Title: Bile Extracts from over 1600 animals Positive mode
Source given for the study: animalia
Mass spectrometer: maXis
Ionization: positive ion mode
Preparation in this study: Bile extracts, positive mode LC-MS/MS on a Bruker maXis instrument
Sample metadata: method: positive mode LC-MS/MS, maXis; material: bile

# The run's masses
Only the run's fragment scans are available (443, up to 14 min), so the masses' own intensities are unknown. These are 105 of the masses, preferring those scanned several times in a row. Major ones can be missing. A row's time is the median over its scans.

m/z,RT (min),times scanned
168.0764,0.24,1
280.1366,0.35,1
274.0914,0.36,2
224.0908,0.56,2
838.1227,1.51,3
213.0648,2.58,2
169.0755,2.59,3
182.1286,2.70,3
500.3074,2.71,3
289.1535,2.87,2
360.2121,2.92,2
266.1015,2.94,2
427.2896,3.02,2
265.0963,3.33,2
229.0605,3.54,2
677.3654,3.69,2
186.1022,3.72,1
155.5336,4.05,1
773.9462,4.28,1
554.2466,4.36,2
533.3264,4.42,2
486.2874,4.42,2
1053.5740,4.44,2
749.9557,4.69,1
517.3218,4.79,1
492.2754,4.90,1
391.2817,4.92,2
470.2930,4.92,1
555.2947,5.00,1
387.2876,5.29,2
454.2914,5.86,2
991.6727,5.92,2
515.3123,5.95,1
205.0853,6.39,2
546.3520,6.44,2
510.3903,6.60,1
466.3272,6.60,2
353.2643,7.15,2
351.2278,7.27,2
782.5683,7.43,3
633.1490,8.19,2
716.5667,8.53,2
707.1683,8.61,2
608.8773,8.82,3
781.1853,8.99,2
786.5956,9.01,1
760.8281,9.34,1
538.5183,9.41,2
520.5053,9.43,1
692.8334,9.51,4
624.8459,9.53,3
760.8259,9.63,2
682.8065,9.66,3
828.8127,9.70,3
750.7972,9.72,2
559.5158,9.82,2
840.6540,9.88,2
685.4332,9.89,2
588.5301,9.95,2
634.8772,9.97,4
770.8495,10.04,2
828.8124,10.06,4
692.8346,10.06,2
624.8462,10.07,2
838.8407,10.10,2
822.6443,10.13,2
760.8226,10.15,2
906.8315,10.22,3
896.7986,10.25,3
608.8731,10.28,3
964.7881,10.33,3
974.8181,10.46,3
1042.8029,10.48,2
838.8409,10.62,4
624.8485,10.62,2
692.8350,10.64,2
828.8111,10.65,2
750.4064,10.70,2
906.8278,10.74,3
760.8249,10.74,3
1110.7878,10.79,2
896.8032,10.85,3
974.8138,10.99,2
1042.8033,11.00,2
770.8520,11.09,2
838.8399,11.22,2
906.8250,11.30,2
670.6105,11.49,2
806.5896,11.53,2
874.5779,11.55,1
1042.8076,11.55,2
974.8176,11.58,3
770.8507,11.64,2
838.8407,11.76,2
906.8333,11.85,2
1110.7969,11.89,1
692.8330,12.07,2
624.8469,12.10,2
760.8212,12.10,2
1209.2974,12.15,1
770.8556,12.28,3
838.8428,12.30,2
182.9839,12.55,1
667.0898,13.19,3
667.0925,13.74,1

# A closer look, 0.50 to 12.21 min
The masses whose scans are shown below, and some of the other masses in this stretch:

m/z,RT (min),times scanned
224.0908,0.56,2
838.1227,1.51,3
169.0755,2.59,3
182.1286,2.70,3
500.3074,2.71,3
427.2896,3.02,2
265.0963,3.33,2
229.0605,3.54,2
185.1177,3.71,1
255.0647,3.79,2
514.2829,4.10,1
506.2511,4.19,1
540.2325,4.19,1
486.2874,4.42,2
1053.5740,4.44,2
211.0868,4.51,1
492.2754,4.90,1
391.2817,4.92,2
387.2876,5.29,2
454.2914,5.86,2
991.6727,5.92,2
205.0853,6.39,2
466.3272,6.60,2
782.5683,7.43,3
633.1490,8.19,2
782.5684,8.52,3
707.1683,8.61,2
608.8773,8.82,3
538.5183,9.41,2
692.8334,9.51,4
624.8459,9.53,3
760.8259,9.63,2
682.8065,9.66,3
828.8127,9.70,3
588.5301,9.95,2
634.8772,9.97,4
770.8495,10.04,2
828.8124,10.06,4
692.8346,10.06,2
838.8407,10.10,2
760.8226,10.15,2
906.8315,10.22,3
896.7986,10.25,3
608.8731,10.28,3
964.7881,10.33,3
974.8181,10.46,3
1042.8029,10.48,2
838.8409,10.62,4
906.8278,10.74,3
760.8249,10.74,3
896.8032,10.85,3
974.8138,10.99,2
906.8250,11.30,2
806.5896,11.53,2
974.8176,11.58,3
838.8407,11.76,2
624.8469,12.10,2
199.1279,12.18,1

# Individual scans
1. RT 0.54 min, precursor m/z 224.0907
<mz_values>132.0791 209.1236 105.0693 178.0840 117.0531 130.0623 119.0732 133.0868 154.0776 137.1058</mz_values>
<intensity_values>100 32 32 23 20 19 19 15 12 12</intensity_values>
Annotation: C11H14NO4+; most likely C11H13NO4 as [M+H]+. No structure assigned. (p = 0.91).
Peak formulas, by exact mass: 105.0693 C8H9+ | 117.0531 C5H9O3+ | 119.0732 C8H9N+• | 132.0791 C9H10N+

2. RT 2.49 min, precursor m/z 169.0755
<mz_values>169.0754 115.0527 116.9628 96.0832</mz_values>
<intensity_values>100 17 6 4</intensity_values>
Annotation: C11H9N2+; most likely C11H8N2 as [M+H]+. No structure assigned. (p = 0.98).
Peak formulas, by exact mass: 115.0527 C9H7+ | 169.0754 C11H9N2+ (precursor)
Chance of each structure for C11H8N2 [M+H]+: Norharman, c1ccc2c(c1)[nH]c1cnccc12 0.38 | Carboline, c1ccc2c(c1)[nH]c1ncccc12 0.07 | not listed 0.55

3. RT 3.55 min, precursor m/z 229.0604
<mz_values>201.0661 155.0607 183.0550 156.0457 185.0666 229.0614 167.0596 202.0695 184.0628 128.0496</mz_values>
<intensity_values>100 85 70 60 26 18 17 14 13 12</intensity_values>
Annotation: C12H9N2O3+; most likely C12H8N2O3 as [M+H]+. No structure assigned. (p = 0.97).
Peak formulas, by exact mass: 128.0496 C9H6N+ | 155.0607 C10H7N2+ | 167.0596 C11H7N2+ | 183.0550 C11H7N2O+ | 184.0628 C11H8N2O+• | 201.0661 C11H9N2O2+ | 229.0614 C12H9N2O3+ (precursor)
Chance of each structure for C12H8N2O3 [M+H]+: 4-oxo-1,5-dihydropyrido[3,2-b]indole-2-carboxylic acid, O=C(O)c1cc(=O)c2[nH]c3ccccc3c2[nH]1 0.03 | 5-oxo-2,9-dihydropyrido[3,4-b]indole-3-carboxylic acid, O=C(O)c1cc2c(c[nH]1)[nH]c1cccc(=O)c12 0.03 | 8-hydroxy-9H-pyrido[3,4-b]indole-3-carboxylic acid, O=C(O)c1cc2c(cn1)[nH]c1c(O)cccc12 0.03 | 6-Hydroxy-beta-carboline-1-carboxylic acid, O=C(O)c1nccc2c1[nH]c1ccc(O)cc12 0.03 | not listed 0.88

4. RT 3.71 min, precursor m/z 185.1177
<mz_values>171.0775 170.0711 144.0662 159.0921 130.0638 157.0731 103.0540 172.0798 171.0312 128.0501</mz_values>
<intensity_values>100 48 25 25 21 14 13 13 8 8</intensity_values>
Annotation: No annotation.

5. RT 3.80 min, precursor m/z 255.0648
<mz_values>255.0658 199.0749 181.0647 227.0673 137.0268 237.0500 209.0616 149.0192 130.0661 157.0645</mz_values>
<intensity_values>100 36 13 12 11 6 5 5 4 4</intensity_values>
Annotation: The ion is C15H11O4+. (p = 1.00).
Peak formulas, by exact mass: 157.0645 C11H9O+ | 181.0647 C13H9O+ | 199.0749 C13H11O2+ | 255.0658 C15H11O4+ (precursor)
Chance of each structure for C15H10O4 [M+H]+: Hispidol, O=C1C(=Cc2ccc(O)cc2)Oc2cc(O)ccc21 0.10 | Daidzein, O=c1c(-c2ccc(O)cc2)coc2cc(O)ccc12 0.04 | not listed 0.86

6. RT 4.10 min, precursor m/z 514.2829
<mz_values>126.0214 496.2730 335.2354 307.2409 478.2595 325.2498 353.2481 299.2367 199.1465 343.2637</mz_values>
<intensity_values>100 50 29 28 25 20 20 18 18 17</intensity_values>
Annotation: C26H44NO7S+; most likely C26H43NO7S as [M+H]+. No structure assigned. (p = 0.76). Class: Steroids and steroid derivatives. This scan alone may not settle the call.
Peak formulas, by exact mass: 126.0214 C2H8NO3S+ | 199.1465 C15H19+ | 299.2367 C21H31O+ | 307.2409 C23H31+ | 325.2498 C23H33O+ | 335.2354 C24H31O+ | 478.2595 C26H40NO5S+ | 496.2730 C26H42NO6S+
Chance of each structure for C26H43NO7S [M+H]+: CC(CC(O)C(=O)NCCS(=O)(=O)O)C1CCC2C3C(=O)CC4CC(O)CCC4(C)C3CCC12C (in silico) 0.13 | not listed 0.87

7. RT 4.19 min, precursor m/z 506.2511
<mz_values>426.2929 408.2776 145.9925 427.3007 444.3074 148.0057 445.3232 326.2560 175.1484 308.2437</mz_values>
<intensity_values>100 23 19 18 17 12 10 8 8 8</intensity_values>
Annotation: Mass differences fit SO3 to 426.2929.

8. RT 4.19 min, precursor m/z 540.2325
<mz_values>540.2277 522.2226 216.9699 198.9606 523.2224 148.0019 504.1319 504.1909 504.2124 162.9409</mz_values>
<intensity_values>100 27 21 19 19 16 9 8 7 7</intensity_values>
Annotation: Mass differences fit H2O to 522.2226, 2 H2O to 504.2124. Candidate ion formulas, none certain: C24H40NNaO9P+ 0.48.

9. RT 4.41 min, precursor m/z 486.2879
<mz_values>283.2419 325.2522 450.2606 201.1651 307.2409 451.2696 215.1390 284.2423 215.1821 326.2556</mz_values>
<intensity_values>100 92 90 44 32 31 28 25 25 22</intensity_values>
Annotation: [M+H]+ of C25H43NO6S; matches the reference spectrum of CC(CC(=O)NCCS(=O)(=O)O)C1CCC2C3C(O)CC4CC(O)CCC4(C)C3CCC12C. Regioisomers cannot be ruled out by MS2.
Peak formulas, by exact mass: 201.1651 C12H25S+ | 215.1821 C13H27S+ | 283.2419 C21H31+ | 307.2409 C23H31+ | 325.2522 C23H33O+

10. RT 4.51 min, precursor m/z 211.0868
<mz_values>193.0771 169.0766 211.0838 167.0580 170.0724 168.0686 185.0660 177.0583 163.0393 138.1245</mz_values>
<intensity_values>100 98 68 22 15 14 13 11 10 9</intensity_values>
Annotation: Mass differences fit H2O to 193.0771, C2H2O to 169.0766. Candidate ion formulas, none certain: C11H16O2P+ 0.18; C12H16ClO+ 0.15.

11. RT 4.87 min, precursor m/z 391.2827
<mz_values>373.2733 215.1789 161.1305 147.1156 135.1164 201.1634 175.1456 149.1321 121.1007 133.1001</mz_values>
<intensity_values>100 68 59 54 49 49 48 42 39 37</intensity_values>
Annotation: Level 2: C24H40O5 | [M+H-H2O]+ | CC(CC(O)C(=O)O)C1CCC2C3C(O)CC4CC(O)CCC4(C)C3CCC12C. Compound class: Lipids and lipid-like molecules / Steroids and steroid derivatives.
Peak formulas, by exact mass: 121.1007 C9H13+ | 133.1001 C10H13+ | 135.1164 C10H15+ | 147.1156 C11H15+ | 149.1321 C11H17+ | 201.1634 C15H21+ | 215.1789 C16H23+ | 373.2733 C24H37O3+

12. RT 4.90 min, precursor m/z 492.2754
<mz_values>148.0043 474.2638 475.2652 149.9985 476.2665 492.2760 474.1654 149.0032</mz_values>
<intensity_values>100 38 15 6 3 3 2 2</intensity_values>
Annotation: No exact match. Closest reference: (((3a,23R)-3,23-dihydroxy-24-oxocholan-24-yl)amino)ethanesulfonic acid, CC(CC(O)C(=O)NCCS(=O)(=O)O)C1CCC2C3CCC4CC(O)CCC4(C)C3CCC12C ([M+Na]+ 522.2860), shifted by -30.0106 (-CH2O). Likely C25H43NO5S, observed as [M+Na]+.
Peak formulas, by exact mass: 148.0043 C2H7NNaO3S+ | 149.0032 C6H6NaOS+ | 149.9985 C5H5NNaOS+ | 474.2638 C25H41NNaO4S+ | 492.2760 C25H43NNaO5S+ (precursor)

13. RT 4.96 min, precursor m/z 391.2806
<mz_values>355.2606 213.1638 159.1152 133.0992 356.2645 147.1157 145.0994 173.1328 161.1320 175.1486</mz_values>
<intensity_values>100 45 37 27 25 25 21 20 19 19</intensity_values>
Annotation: [M+H-H2O]+, C24H40O5, C1CC(O)CC2CC(O)C3C(CC(O)C4(C)C(C(C)CCC(=O)O)CCC34)C12C, cholic acid [level 2] Alternative with the same formula: Muricholic acid (CC(CCC(=O)O)C1CCC2C3C(O)C(O)C4CC(O)CCC4(C)C3CCC12C). Compound class: Steroids and steroid derivatives.
Peak formulas, by exact mass: 147.1157 C11H15+ | 159.1152 C12H15+ | 161.1320 C12H17+ | 173.1328 C13H17+ | 175.1486 C13H19+ | 213.1638 C16H21+ | 355.2606 C24H35O2+

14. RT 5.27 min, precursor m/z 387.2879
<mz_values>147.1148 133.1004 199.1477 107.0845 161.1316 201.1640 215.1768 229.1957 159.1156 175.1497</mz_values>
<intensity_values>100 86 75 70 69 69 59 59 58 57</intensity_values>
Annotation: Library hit: COC(=O)C(O)CC(C)C1CCC2C3CCC4CC(O)CCC4(C)C3CC(O)C12C; C25H42O5; [M+H-2H2O]+.
Peak formulas, by exact mass: 107.0845 C8H11+ | 133.1004 C10H13+ | 159.1156 C12H15+ | 161.1316 C12H17+ | 199.1477 C15H19+ | 201.1640 C15H21+ | 229.1957 C17H25+

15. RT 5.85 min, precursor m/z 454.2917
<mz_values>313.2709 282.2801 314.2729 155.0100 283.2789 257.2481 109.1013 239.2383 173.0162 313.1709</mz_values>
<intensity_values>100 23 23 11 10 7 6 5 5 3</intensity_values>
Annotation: LPE 16:0, C21H44NO7P, [M+H]+; lysophosphatidylethanolamine by its class-specific fragments. The spectrum gives chain length, not branching or attachment site.
Peak formulas, by exact mass: 109.1013 C8H13+ | 155.0100 C3H8O5P+ | 257.2481 C16H33O2+ | 282.2801 C18H36NO+ | 313.2709 C19H37O3+

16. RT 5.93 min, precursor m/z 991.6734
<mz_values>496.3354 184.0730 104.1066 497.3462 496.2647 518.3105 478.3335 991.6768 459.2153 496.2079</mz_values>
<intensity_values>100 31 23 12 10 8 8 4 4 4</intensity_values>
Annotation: The ion is C48H101N2O14P2+. (p = 0.98). Class: Glycerophospholipids.
Peak formulas, by exact mass: 104.1066 C5H14NO+ | 184.0730 C5H15NO4P+ | 991.6768 C48H101N2O14P2+ (precursor)

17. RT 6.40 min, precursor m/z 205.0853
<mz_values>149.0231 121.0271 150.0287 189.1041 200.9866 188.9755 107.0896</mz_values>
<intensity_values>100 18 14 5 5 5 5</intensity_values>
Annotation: The ion is C12H13O3+. (p = 0.99).
Peak formulas, by exact mass: 121.0271 C7H5O2+ | 149.0231 C8H5O3+
Chance of each structure for C12H14O4 [M+H-H2O]+: Monobutyl phthalate, CCCCOC(=O)c1ccccc1C(=O)O 0.41 | not listed 0.59

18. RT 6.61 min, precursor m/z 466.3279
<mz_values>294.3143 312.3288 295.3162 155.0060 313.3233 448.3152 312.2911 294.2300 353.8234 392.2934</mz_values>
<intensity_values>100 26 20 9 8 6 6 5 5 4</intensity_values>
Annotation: C23H49NO6P+; most likely C23H48NO6P as [M+H]+. No structure assigned. (p = 0.97).
Peak formulas, by exact mass: 294.3143 C20H40N+ | 392.2934 C20H43NO4P+ | 448.3152 C23H47NO5P+
Chance of each structure for C23H48NO6P [M+H]+: CCCCCCCCC=CCCCCCCCCNCCOP(=O)(O)OCC(O)CO (in silico) 0.09 | not listed 0.91

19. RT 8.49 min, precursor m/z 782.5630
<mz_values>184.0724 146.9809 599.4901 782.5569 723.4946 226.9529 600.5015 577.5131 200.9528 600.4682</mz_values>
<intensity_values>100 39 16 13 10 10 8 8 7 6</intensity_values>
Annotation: The ion is C42H82NNaO8P+. (p = 0.97). Class: Glycerophospholipids.
Peak formulas, by exact mass: 146.9809 C2H5NaO4P+ | 600.4682 C32H68NNaO5P+ | 723.4946 C39H73NaO8P+ | 782.5569 C42H82NNaO8P+ (precursor)

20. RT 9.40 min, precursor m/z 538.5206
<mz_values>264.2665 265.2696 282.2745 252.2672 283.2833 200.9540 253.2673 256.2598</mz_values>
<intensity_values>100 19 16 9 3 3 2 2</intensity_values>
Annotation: C34H67NO3, seen as [M+H]+: Cer 18:1;O2/16:0.
Peak formulas, by exact mass: 252.2672 C17H34N+ | 264.2665 C18H34N+

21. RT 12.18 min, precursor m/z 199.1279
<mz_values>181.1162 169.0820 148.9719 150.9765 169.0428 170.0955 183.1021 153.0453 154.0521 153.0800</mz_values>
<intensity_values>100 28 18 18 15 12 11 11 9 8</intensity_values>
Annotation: Mass differences fit H2O to 181.1162.

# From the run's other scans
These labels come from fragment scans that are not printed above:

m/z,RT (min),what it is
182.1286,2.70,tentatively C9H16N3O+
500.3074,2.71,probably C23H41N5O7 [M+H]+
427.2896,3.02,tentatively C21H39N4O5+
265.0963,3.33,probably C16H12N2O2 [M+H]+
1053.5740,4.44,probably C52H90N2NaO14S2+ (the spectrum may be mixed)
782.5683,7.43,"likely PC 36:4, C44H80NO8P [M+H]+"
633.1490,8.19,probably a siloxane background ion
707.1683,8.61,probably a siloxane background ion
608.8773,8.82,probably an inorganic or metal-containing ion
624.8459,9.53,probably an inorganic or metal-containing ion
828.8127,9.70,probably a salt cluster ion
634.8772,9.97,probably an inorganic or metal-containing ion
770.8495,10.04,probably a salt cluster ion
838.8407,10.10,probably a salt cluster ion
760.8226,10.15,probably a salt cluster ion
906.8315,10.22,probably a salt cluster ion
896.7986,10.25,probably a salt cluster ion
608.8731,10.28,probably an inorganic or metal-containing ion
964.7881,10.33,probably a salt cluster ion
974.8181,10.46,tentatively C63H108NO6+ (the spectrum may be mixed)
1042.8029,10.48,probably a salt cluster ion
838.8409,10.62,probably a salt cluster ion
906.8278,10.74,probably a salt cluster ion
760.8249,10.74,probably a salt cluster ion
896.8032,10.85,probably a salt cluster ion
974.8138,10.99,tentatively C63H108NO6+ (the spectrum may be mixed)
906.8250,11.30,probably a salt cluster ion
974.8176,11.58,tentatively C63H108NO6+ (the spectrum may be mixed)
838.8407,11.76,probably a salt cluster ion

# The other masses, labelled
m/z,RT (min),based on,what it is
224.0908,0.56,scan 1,probably C11H13NO4 [M+H]+
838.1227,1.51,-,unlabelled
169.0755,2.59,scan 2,probably C11H8N2 [M+H]+
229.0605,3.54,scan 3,probably C12H8N2O3 [M+H]+
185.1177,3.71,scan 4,unlabelled
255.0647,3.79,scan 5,C15H11O4+
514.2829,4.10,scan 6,probably C26H43NO7S [M+H]+
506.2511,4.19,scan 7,unlabelled
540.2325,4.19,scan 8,unlabelled
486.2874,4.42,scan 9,"putatively CC(CC(=O)NCCS(=O)(=O)O)C1CCC2C3C(O)CC4CC(O)CCC4(C)C3CCC12C, C25H43NO6S [M+H]+"
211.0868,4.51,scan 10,unlabelled
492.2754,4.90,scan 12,probably C25H43NO5S [M+Na]+
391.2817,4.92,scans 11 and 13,"putatively CC(CC(O)C(=O)O)C1CCC2C3C(O)CC4CC(O)CCC4(C)C3CCC12C, C24H40O5 [M+H-H2O]+"
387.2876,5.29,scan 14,"putatively COC(=O)C(O)CC(C)C1CCC2C3CCC4CC(O)CCC4(C)C3CC(O)C12C, C25H42O5 [M+H-2H2O]+"
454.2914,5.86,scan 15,"LPE 16:0, C21H44NO7P [M+H]+"
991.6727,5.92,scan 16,C48H101N2O14P2+
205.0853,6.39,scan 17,C12H13O3+
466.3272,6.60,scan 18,probably C23H48NO6P [M+H]+
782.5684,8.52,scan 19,C42H82NNaO8P+
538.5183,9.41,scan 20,"putatively Cer 18:1;O2/16:0, C34H67NO3 [M+H]+"
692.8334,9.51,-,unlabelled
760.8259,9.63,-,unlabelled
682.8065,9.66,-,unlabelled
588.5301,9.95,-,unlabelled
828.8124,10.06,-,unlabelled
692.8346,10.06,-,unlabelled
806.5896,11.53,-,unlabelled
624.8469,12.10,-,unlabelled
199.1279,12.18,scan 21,unlabelled